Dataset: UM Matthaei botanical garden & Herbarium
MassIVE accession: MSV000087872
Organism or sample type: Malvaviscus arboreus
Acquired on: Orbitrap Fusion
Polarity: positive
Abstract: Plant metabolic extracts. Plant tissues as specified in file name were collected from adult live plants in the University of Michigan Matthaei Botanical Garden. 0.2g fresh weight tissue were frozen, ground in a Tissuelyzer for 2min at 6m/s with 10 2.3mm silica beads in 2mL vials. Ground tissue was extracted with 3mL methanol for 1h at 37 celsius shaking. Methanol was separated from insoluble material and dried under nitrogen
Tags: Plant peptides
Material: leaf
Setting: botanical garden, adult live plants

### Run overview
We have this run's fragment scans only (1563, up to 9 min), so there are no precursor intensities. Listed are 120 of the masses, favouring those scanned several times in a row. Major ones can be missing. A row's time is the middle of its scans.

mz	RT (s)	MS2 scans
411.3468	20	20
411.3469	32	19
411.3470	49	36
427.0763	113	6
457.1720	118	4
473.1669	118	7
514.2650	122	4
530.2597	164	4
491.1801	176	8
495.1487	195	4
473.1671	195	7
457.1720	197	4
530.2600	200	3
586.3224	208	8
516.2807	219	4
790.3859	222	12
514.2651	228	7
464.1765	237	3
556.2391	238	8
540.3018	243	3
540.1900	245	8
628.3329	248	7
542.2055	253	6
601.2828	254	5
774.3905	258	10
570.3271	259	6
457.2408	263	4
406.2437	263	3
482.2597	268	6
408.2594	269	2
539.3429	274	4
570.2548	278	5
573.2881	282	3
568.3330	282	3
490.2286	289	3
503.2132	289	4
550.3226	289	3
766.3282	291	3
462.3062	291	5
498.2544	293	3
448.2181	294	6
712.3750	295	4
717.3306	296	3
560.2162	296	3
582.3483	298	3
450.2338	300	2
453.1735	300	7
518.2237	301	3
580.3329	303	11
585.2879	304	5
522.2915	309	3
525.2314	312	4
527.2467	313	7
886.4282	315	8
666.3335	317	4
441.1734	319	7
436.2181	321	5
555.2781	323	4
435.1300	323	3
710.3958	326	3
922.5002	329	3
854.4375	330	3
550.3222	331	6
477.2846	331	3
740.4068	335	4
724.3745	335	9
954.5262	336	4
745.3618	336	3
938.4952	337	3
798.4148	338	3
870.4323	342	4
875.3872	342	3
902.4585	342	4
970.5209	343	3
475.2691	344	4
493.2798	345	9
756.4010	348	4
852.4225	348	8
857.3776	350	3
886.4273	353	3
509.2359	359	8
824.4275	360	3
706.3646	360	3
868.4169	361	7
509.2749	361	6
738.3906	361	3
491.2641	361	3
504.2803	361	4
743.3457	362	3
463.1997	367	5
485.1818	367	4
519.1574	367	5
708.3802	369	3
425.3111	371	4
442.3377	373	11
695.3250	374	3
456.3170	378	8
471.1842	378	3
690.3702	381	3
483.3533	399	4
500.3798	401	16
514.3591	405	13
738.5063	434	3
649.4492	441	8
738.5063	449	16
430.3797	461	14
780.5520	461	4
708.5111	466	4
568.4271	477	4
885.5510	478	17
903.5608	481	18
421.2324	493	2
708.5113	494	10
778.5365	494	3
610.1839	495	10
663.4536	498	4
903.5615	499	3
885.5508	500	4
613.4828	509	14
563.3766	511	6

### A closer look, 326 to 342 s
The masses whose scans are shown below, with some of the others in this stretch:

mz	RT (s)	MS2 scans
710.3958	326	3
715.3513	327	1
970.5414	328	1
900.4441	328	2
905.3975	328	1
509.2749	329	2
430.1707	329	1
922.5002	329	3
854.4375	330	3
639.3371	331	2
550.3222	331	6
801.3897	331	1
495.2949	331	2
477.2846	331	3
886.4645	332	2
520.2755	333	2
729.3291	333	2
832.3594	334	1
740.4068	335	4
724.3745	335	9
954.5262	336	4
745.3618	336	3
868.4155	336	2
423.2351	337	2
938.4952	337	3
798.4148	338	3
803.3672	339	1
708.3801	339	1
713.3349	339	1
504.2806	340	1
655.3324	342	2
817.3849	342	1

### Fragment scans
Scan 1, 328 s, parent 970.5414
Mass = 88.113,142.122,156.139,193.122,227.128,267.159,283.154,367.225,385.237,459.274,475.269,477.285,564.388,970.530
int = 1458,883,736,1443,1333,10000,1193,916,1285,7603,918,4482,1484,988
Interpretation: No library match. Formula: undetermined. Fragments with one fitting formula: 156.139 C9H18NO+, 88.113 C5H14N+.

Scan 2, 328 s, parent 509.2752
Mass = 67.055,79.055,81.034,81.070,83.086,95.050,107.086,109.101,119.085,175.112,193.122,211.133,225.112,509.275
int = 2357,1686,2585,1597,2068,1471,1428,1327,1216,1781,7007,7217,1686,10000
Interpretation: Best ion formula, uncertain: C27H41O9+. (p = 0.79).
Peaks:
509.275 precursor
225.112 C12H17O4+
211.133 C12H19O3+
193.122 C12H17O2+
175.112 C12H15O+
119.085 C9H11+
109.101 C8H13+
107.086 C8H11+
95.050 C6H7O+
83.086 C6H11+
81.070 C6H9+
81.034 C5H5O+
79.055 C6H7+
67.055 C5H7+

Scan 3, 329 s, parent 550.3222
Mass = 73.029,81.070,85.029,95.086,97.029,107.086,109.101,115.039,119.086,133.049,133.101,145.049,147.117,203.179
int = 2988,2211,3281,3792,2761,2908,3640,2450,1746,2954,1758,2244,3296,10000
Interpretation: Level 3: related to the [M+NH4]+ ion of a known compound, CC(O)C=CC1C(C)CC(OC2OC(COC3OCC(O)(CO)C3O)C(O)C(O)C2O)CC1(C)C, with +C2H2 (+26.0157 Da). Formula C26H44O11, [M+NH4]+. The formula is firmer than the structure.
Peaks:
203.179 C15H23+
147.117 C11H15+
145.049 C6H9O4+
133.101 C10H13+
133.049 C5H9O4+
119.086 C9H11+
115.039 C5H7O3+
109.101 C8H13+
107.086 C8H11+
97.029 C5H5O2+
95.086 C7H11+
85.029 C4H5O2+
81.070 C6H9+

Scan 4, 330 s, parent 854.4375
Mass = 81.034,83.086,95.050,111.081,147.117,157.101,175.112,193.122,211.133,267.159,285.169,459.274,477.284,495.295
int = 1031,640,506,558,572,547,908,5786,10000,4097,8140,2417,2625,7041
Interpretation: Best ion formula, uncertain: C39H68NO19+. (p = 0.68).
Peaks:
495.295 C27H43O8+
477.284 C27H41O7+
459.274 C27H39O6+
285.169 C15H25O5+
267.159 C15H23O4+
211.133 C12H19O3+
193.122 C12H17O2+
175.112 C12H15O+
157.101 C12H13+
147.117 C11H15+
111.081 C7H11O+
95.050 C6H7O+
83.086 C6H11+
81.034 C5H5O+

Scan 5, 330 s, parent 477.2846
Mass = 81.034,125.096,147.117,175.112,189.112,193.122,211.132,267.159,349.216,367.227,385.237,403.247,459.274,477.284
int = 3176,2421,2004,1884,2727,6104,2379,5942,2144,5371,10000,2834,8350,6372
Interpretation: Ion formula C27H41O7+; adduct and structure open. (p = 0.99).
Peaks:
477.284 precursor
459.274 C27H39O6+
403.247 C24H35O5+
385.237 C24H33O4+
367.227 C24H31O3+
349.216 C24H29O2+
267.159 C15H23O4+
211.132 C12H19O3+
193.122 C12H17O2+
189.112 C9H17O4+
175.112 C12H15O+
147.117 C11H15+
125.096 C8H13O+
81.034 C5H5O+

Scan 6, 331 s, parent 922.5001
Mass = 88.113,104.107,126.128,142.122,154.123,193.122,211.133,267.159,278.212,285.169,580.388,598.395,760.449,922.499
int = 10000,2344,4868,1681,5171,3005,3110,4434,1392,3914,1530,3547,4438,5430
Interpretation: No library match. Formula: undetermined. Precursor loses C6H10O5 to 760.449, C12H20O10 to 598.395. Fragments with one fitting formula: 126.128 C8H16N+, 104.107 C5H14NO+, 88.113 C5H14N+. Commonly read as 104.107 (choline), though other structures fit.

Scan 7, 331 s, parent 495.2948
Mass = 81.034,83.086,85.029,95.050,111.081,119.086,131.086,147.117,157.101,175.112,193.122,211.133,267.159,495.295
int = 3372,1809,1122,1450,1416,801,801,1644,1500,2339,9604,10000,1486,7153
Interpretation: Best ion formula, uncertain: C27H43O8+. (p = 0.56).
Peaks:
495.295 precursor
267.159 C15H23O4+
211.133 C12H19O3+
193.122 C12H17O2+
175.112 C12H15O+
157.101 C12H13+
147.117 C11H15+
131.086 C10H11+
119.086 C9H11+
111.081 C7H11O+
95.050 C6H7O+
85.029 C4H5O2+
83.086 C6H11+
81.034 C5H5O+

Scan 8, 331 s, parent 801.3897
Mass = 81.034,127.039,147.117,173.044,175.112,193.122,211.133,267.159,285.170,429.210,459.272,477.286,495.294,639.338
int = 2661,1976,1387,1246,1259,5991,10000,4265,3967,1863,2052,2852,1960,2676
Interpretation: Best ion formula, uncertain: C39H61O17+. (p = 0.63).
Peaks:
639.338 C33H51O12+
495.294 C27H43O8+
477.286 C27H41O7+
285.170 C15H25O5+
267.159 C15H23O4+
211.133 C12H19O3+
193.122 C12H17O2+
175.112 C12H15O+
173.044 C7H9O5+
147.117 C11H15+
127.039 C6H7O3+
81.034 C5H5O+

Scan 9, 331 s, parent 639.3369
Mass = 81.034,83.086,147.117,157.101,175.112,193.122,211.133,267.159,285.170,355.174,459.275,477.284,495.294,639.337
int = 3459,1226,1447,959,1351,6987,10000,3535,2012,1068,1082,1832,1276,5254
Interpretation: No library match. Candidate ion formulas, none certain: C33H51O12+, score 0.85. Top candidate: [M+H]+ of C33H50O12. If C33H51O12+: assigned ions: 495.294 C27H43O8+, 477.284 C27H41O7+, 459.275 C27H39O6+, 355.174 C18H27O7+, 285.170 C15H25O5+, 267.159 C15H23O4+, 211.133 C12H19O3+, 193.122 C12H17O2+, 175.112 C12H15O+, 157.101 C12H13+, 147.117 C11H15+, 83.086 C6H11+, 81.034 C5H5O+. Precursor loses C6H10O5 to 477.284, C6H12O6 to 459.275.

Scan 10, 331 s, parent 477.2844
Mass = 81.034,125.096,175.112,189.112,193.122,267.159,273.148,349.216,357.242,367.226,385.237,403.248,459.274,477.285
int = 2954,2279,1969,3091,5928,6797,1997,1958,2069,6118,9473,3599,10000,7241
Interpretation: Ion formula C27H41O7+; adduct and structure open. (p = 0.99).
Peaks:
477.285 precursor
459.274 C27H39O6+
403.248 C24H35O5+
385.237 C24H33O4+
367.226 C24H31O3+
357.242 C23H33O3+
349.216 C24H29O2+
273.148 C17H21O3+
267.159 C15H23O4+
193.122 C12H17O2+
189.112 C9H17O4+
175.112 C12H15O+
125.096 C8H13O+
81.034 C5H5O+

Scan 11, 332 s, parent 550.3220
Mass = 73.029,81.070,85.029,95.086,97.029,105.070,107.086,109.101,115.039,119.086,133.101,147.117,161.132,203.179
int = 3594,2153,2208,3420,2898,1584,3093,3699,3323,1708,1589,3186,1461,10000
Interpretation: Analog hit: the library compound | CC(O)C=CC1C(C)CC(OC2OC(COC3OCC(O)(CO)C3O)C(O)C(O)C2O)CC1(C)C | [M+NH4]+ | delta +26.0157 | +C2H2. Formula C26H44O11, [M+NH4]+. The scaffold is a hypothesis.
Peaks:
203.179 C15H23+
161.132 C12H17+
147.117 C11H15+
133.101 C10H13+
119.086 C9H11+
115.039 C5H7O3+
109.101 C8H13+
107.086 C8H11+
105.070 C8H9+
97.029 C5H5O2+
95.086 C7H11+
85.029 C4H5O2+
81.070 C6H9+

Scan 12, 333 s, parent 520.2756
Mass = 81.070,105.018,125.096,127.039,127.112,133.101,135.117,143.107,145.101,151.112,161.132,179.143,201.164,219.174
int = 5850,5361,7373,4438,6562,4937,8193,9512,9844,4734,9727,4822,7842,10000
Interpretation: Ion formula C24H42NO11+; adduct and structure open. (p = 0.99).
Peaks:
219.174 C15H23O+
201.164 C15H21+
179.143 C12H19O+
161.132 C12H17+
151.112 C10H15O+
145.101 C11H13+
143.107 C8H15O2+
135.117 C10H15+
133.101 C10H13+
127.112 C8H15O+
127.039 C6H7O3+
125.096 C8H13O+
105.018 C3H5O4+
81.070 C6H9+

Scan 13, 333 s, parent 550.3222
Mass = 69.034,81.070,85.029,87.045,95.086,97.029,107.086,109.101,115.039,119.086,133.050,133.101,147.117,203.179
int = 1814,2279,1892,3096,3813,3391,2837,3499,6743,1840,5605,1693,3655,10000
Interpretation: Ion C26H48NO11+, likely [M+NH4]+ of C26H44O11; structure open. (p = 0.99).
Peaks:
203.179 C15H23+
147.117 C11H15+
133.101 C10H13+
133.050 C5H9O4+
119.086 C9H11+
115.039 C5H7O3+
109.101 C8H13+
107.086 C8H11+
97.029 C5H5O2+
95.086 C7H11+
87.045 C4H7O2+
85.029 C4H5O2+
81.070 C6H9+
69.034 C4H5O+

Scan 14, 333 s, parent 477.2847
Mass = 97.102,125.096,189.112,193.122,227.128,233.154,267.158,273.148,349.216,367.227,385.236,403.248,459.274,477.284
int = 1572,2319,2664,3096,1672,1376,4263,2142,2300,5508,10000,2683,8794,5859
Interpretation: Ion formula C27H41O7+; adduct and structure open. (p = 0.99).
Peaks:
477.284 precursor
459.274 C27H39O6+
403.248 C24H35O5+
385.236 C24H33O4+
367.227 C24H31O3+
349.216 C24H29O2+
273.148 C17H21O3+
233.154 C15H21O2+
227.128 C12H19O4+
193.122 C12H17O2+
189.112 C9H17O4+
125.096 C8H13O+
97.102 C7H13+

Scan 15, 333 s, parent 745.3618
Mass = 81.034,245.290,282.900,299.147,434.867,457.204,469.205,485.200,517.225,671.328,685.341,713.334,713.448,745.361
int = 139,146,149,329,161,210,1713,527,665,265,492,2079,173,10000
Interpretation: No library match. Candidate ion formulas, none certain: C34H58NaO16+, score 0.46. Precursor loses CH4O to 713.334, C2H4O2 to 685.341. Fragments with one fitting formula: 81.034 C5H5O+.

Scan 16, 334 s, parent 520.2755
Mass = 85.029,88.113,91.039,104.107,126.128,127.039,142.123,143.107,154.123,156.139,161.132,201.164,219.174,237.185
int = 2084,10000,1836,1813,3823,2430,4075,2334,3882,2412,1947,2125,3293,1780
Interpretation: Best ion formula, uncertain: C24H42NO11+. (p = 0.81).
Peaks:
237.185 C15H25O2+
219.174 C15H23O+
201.164 C15H21+
161.132 C12H17+
156.139 C9H18NO+
154.123 C9H16NO+
143.107 C8H15O2+
142.123 C8H16NO+
127.039 C6H7O3+
126.128 C8H16N+
104.107 C5H14NO+
91.039 C3H7O3+
88.113 C5H14N+
85.029 C4H5O2+

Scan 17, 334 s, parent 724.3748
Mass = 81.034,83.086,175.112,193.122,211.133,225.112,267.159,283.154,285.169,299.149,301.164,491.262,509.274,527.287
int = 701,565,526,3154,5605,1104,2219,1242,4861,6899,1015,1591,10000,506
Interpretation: Ion formula C33H58NO16+; adduct and structure open. (p = 0.94).
Peaks:
527.287 C27H43O10+
301.164 C15H25O6+
299.149 C15H23O6+
285.169 C15H25O5+
283.154 C15H23O5+
267.159 C15H23O4+
225.112 C12H17O4+
211.133 C12H19O3+
193.122 C12H17O2+
175.112 C12H15O+
83.086 C6H11+
81.034 C5H5O+

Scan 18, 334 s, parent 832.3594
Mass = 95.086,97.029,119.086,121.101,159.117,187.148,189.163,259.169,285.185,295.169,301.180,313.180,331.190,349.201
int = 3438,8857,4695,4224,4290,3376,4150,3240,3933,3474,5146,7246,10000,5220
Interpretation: Best ion formula, uncertain: C38H58NO19+. (p = 0.58).
Peaks:
349.201 C20H29O5+
331.190 C20H27O4+
313.180 C20H25O3+
301.180 C19H25O3+
295.169 C20H23O2+
285.185 C19H25O2+
259.169 C17H23O2+
189.163 C14H21+
187.148 C14H19+
159.117 C12H15+
121.101 C9H13+
119.086 C9H11+
97.029 C5H5O2+
95.086 C7H11+

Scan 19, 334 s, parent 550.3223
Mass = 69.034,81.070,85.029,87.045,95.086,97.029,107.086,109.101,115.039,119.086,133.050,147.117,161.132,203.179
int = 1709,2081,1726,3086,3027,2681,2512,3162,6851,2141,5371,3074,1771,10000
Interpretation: Ion C26H48NO11+, likely [M+NH4]+ of C26H44O11; structure open. (p = 0.99).
Peaks:
203.179 C15H23+
161.132 C12H17+
147.117 C11H15+
133.050 C5H9O4+
119.086 C9H11+
115.039 C5H7O3+
109.101 C8H13+
107.086 C8H11+
97.029 C5H5O2+
95.086 C7H11+
87.045 C4H7O2+
85.029 C4H5O2+
81.070 C6H9+
69.034 C4H5O+

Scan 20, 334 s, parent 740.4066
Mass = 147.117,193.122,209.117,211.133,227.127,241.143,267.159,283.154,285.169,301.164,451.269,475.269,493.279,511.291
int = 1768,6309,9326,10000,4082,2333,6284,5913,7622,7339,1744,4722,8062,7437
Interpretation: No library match. Formula: undetermined. Fragments with one fitting formula: 147.117 C11H15+.

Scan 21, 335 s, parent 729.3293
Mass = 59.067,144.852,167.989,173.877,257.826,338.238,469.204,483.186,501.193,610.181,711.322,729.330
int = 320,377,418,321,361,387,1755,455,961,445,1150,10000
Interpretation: A weak lead: MGDG 24:4;O6, C33H54O16, [M+Na]+. Another ion of the same compound would help confirm this. (p = 0.54).
Peaks:
729.330 precursor
711.322 C33H52NaO15+
501.193 C21H34NaO12+
469.204 C21H34NaO10+

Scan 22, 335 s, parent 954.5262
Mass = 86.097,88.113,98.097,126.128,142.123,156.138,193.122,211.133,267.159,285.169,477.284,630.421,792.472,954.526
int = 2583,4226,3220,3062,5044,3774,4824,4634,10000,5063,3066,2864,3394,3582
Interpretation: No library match. Formula: undetermined. Precursor loses C6H10O5 to 792.472, C12H20O10 to 630.421. Fragments with one fitting formula: 126.128 C8H16N+, 98.097 C6H12N+, 88.113 C5H14N+, 86.097 C5H12N+. Commonly read as 86.097 (leucine or isoleucine immonium), though other structures fit.

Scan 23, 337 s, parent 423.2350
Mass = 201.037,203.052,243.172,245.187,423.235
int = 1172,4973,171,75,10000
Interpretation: Ion C21H36NaO7+, likely [M+Na]+ of C21H36O7; structure open. (p = 0.98).
Peaks:
423.235 precursor
203.052 C6H12NaO6+
201.037 C6H10NaO6+

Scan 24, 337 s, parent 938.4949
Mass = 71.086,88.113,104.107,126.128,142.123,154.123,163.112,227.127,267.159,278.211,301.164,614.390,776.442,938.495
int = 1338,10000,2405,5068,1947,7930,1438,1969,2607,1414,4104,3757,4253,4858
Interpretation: Best ion formula, uncertain: C44H76NO20+. Another ion of the same compound would help confirm this. (p = 0.63).
Peaks:
938.495 precursor
776.442 C38H66NO15+
614.390 C32H56NO10+
301.164 C15H25O6+
278.211 C17H28NO2+
267.159 C15H23O4+
227.127 C12H19O4+
163.112 C11H15O+
154.123 C9H16NO+
142.123 C8H16NO+
126.128 C8H16N+
104.107 C5H14NO+
88.113 C5H14N+
71.086 C5H11+

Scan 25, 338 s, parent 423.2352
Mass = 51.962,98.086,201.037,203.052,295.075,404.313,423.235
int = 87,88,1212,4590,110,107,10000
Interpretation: Ion C21H36NaO7+, likely [M+Na]+ of C21H36O7; structure open. (p = 0.97).
Peaks:
423.235 precursor
203.052 C6H12NaO6+
201.037 C6H10NaO6+

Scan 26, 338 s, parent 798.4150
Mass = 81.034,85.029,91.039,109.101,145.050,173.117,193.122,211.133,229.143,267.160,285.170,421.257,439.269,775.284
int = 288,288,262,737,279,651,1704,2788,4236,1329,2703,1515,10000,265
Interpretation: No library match. Formula: undetermined. Fragments with one fitting formula: 173.117 C9H17O3+, 109.101 C8H13+.

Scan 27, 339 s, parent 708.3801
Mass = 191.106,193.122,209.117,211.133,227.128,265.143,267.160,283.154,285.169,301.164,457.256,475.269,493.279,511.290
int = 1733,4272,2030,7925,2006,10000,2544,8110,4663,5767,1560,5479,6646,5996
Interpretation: Ion C33H58NO15+, likely [M+NH4]+ of C33H54O15; structure open. (p = 0.98).
Peaks:
511.290 C27H43O9+
301.164 C15H25O6+
285.169 C15H25O5+
283.154 C15H23O5+
267.160 C15H23O4+
265.143 C15H21O4+
227.128 C12H19O4+
211.133 C12H19O3+
209.117 C12H17O3+
193.122 C12H17O2+
191.106 C12H15O2+

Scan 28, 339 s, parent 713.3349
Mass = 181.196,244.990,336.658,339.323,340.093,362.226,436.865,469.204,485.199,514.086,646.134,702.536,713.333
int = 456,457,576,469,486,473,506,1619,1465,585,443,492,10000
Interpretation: Comes out with scan 27, and together they fit one molecule, C33H54O15, as [M+NH4]+ there and [M+Na]+ here. The ion is then C33H54NaO15+.
Peaks:
713.333 precursor
485.199 C21H34NaO11+
469.204 C21H34NaO10+
244.990 C6H6NaO9+

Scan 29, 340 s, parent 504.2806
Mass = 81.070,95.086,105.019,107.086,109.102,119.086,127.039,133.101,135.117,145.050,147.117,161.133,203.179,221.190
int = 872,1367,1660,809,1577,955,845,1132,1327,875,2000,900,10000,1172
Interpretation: Ion C24H42NO10+, likely [M+NH4]+ of C24H38O10; structure open. (p = 0.98).
Peaks:
221.190 C15H25O+
203.179 C15H23+
161.133 C12H17+
147.117 C11H15+
145.050 C6H9O4+
135.117 C10H15+
133.101 C10H13+
127.039 C6H7O3+
119.086 C9H11+
109.102 C8H13+
107.086 C8H11+
105.019 C3H5O4+
95.086 C7H11+
81.070 C6H9+

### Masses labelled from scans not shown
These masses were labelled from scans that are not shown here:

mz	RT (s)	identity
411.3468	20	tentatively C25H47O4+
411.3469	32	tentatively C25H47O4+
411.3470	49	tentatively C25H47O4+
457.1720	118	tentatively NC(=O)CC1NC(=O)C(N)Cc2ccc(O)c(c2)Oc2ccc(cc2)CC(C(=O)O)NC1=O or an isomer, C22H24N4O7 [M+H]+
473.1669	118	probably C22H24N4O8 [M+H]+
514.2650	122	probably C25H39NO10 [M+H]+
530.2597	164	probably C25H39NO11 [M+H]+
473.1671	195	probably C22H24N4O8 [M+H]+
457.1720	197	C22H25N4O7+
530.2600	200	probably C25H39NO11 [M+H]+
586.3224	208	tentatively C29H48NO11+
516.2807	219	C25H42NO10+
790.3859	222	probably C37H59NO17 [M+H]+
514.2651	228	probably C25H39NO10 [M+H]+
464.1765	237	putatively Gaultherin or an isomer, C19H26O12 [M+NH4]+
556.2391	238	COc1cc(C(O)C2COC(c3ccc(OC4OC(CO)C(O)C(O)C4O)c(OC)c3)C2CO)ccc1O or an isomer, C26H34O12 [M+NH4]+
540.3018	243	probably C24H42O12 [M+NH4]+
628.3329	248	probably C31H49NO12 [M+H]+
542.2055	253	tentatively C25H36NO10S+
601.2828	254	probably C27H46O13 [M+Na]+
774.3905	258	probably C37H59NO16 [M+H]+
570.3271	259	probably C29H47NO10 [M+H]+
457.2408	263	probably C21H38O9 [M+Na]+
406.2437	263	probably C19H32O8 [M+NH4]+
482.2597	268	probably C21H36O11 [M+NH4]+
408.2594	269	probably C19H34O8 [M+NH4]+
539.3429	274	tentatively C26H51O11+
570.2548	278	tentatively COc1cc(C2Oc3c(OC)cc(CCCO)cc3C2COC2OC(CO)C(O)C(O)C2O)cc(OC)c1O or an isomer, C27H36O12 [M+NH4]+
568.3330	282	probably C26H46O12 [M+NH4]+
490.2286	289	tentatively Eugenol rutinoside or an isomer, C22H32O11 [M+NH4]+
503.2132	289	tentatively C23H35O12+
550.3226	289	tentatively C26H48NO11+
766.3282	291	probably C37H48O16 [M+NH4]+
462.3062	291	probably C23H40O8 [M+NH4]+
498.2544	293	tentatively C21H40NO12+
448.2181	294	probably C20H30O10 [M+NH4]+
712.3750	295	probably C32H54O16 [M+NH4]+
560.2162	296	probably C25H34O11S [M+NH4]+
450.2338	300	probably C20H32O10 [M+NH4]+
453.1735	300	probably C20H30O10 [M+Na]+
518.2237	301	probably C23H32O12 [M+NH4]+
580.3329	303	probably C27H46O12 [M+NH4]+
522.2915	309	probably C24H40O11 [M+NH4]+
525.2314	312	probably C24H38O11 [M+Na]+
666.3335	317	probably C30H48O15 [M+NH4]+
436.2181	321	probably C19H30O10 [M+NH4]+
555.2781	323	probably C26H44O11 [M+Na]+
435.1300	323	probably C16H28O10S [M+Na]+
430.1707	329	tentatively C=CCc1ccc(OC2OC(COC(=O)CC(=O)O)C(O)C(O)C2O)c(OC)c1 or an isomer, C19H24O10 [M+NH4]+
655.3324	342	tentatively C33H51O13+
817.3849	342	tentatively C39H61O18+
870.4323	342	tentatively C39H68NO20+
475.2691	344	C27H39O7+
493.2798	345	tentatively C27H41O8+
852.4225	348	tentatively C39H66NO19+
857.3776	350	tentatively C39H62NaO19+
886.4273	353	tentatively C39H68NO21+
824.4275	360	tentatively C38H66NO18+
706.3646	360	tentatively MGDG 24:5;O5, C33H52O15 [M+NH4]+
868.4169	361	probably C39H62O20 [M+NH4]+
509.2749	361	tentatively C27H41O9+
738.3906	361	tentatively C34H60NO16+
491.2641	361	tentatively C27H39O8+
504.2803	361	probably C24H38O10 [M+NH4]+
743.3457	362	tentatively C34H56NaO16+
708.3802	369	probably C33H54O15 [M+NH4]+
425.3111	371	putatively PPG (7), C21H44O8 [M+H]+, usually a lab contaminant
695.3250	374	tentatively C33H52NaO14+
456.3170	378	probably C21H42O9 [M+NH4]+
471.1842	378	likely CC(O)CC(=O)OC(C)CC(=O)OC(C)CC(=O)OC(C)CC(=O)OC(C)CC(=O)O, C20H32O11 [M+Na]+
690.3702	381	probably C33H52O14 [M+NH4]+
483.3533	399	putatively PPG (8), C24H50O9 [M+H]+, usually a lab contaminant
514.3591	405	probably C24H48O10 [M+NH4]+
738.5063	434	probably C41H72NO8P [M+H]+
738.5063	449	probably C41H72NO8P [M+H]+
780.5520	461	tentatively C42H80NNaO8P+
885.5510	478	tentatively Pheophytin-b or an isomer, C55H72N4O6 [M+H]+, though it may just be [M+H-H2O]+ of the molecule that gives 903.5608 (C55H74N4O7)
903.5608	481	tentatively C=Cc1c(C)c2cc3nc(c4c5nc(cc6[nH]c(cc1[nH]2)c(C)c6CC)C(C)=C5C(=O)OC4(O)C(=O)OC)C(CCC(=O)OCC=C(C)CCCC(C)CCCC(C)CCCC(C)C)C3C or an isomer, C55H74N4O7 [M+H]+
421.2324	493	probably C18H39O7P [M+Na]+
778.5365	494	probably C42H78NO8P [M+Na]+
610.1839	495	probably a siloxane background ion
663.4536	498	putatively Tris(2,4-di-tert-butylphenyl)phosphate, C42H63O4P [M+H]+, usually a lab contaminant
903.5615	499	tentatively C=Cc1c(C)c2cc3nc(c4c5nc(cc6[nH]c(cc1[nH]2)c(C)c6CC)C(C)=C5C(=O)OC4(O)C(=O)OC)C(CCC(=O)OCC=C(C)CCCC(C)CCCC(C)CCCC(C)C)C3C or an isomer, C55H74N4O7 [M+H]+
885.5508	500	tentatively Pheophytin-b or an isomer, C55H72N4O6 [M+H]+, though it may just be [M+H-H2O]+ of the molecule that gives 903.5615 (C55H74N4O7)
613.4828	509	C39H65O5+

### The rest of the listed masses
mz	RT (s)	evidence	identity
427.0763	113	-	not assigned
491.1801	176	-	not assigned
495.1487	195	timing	probably [M+Na]+ of the molecule that gives 473.1671 (C22H24N4O8)
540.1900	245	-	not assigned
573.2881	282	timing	probably [M+Na]+ of the molecule that gives 568.3330 (C26H46O12)
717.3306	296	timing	probably [M+Na]+ of the molecule that gives 712.3750 (C32H54O16)
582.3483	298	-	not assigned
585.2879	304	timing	probably [M+Na]+ of the molecule that gives 580.3329 (C27H46O12)
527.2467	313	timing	probably [M+Na]+ of the molecule that gives 522.2915 (C24H40O11)
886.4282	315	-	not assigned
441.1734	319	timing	probably [M+Na]+ of the molecule that gives 436.2181 (C19H30O10)
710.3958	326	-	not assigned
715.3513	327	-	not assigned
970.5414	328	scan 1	not assigned
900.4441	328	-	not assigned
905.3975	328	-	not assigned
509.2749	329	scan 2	tentatively C27H41O9+
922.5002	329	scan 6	not assigned
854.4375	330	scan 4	tentatively C39H68NO19+
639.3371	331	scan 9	not assigned
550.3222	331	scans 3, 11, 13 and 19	probably C26H44O11 [M+NH4]+
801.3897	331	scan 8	tentatively C39H61O17+
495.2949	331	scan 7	tentatively C27H43O8+
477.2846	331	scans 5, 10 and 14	C27H41O7+
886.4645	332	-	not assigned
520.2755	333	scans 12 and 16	C24H42NO11+
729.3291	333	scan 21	tentatively MGDG 24:4;O6, C33H54O16 [M+Na]+
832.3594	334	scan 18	tentatively C38H58NO19+
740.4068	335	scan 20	not assigned
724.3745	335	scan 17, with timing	probably [M+NH4]+ of the molecule that gives 729.3291 (tentatively MGDG 24:4;O6)
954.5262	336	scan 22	not assigned
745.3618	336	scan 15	not assigned
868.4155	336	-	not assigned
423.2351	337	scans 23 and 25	probably C21H36O7 [M+Na]+
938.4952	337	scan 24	tentatively C44H76NO20+
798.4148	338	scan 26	not assigned
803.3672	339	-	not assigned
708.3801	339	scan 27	probably C33H54O15 [M+NH4]+
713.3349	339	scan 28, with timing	probably [M+Na]+ of the molecule that gives 708.3801 (C33H54O15)
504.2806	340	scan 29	probably C24H38O10 [M+NH4]+
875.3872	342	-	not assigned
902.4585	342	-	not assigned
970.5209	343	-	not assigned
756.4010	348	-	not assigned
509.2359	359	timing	probably [M+Na]+ of the molecule that gives 504.2803 (C24H38O10)
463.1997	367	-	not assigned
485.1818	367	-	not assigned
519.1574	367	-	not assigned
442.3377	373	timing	probably [M+NH4]+ of the molecule that gives 425.3111 (putatively PPG (7)), usually a lab contaminant
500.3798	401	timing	probably [M+NH4]+ of the molecule that gives 483.3533 (putatively PPG (8)), usually a lab contaminant
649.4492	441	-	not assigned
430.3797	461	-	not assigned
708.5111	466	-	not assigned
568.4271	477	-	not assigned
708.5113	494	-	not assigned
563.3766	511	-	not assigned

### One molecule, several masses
- At 195 s, 2 masses probably come from one molecule, C22H24N4O8: 473.1671 [M+H]+ and 495.1487 [M+Na]+.
- At 282 s, 2 masses probably come from one molecule, C26H46O12: 568.3330 [M+NH4]+ and 573.2881 [M+Na]+.
- At 295 s, 2 masses probably come from one molecule, C32H54O16: 712.3750 [M+NH4]+ and 717.3306 [M+Na]+.
- At 303 s, 2 masses probably come from one molecule, C27H46O12: 580.3329 [M+NH4]+ and 585.2879 [M+Na]+.
- At 309 s, 2 masses probably come from one molecule, C24H40O11: 522.2915 [M+NH4]+ and 527.2467 [M+Na]+.
- At 321 s, 2 masses probably come from one molecule, C19H30O10: 436.2181 [M+NH4]+ and 441.1734 [M+Na]+.
- At 333 s, 2 masses probably come from one molecule, tentatively MGDG 24:4;O6 (C33H54O16): 729.3291 [M+Na]+ and 724.3745 [M+NH4]+.
- At 339 s, 2 masses probably come from one molecule, C33H54O15: 708.3801 [M+NH4]+ and 713.3349 [M+Na]+.
- At 361 s, 2 masses probably come from one molecule, C24H38O10: 504.2803 [M+NH4]+ and 509.2359 [M+Na]+.
- At 371 s, 2 masses probably come from one molecule, putatively PPG (7) (C21H44O8), usually a lab contaminant: 425.3111 [M+H]+ and 442.3377 [M+NH4]+.
- At 399 s, 2 masses probably come from one molecule, putatively PPG (8) (C24H50O9), usually a lab contaminant: 483.3533 [M+H]+ and 500.3798 [M+NH4]+.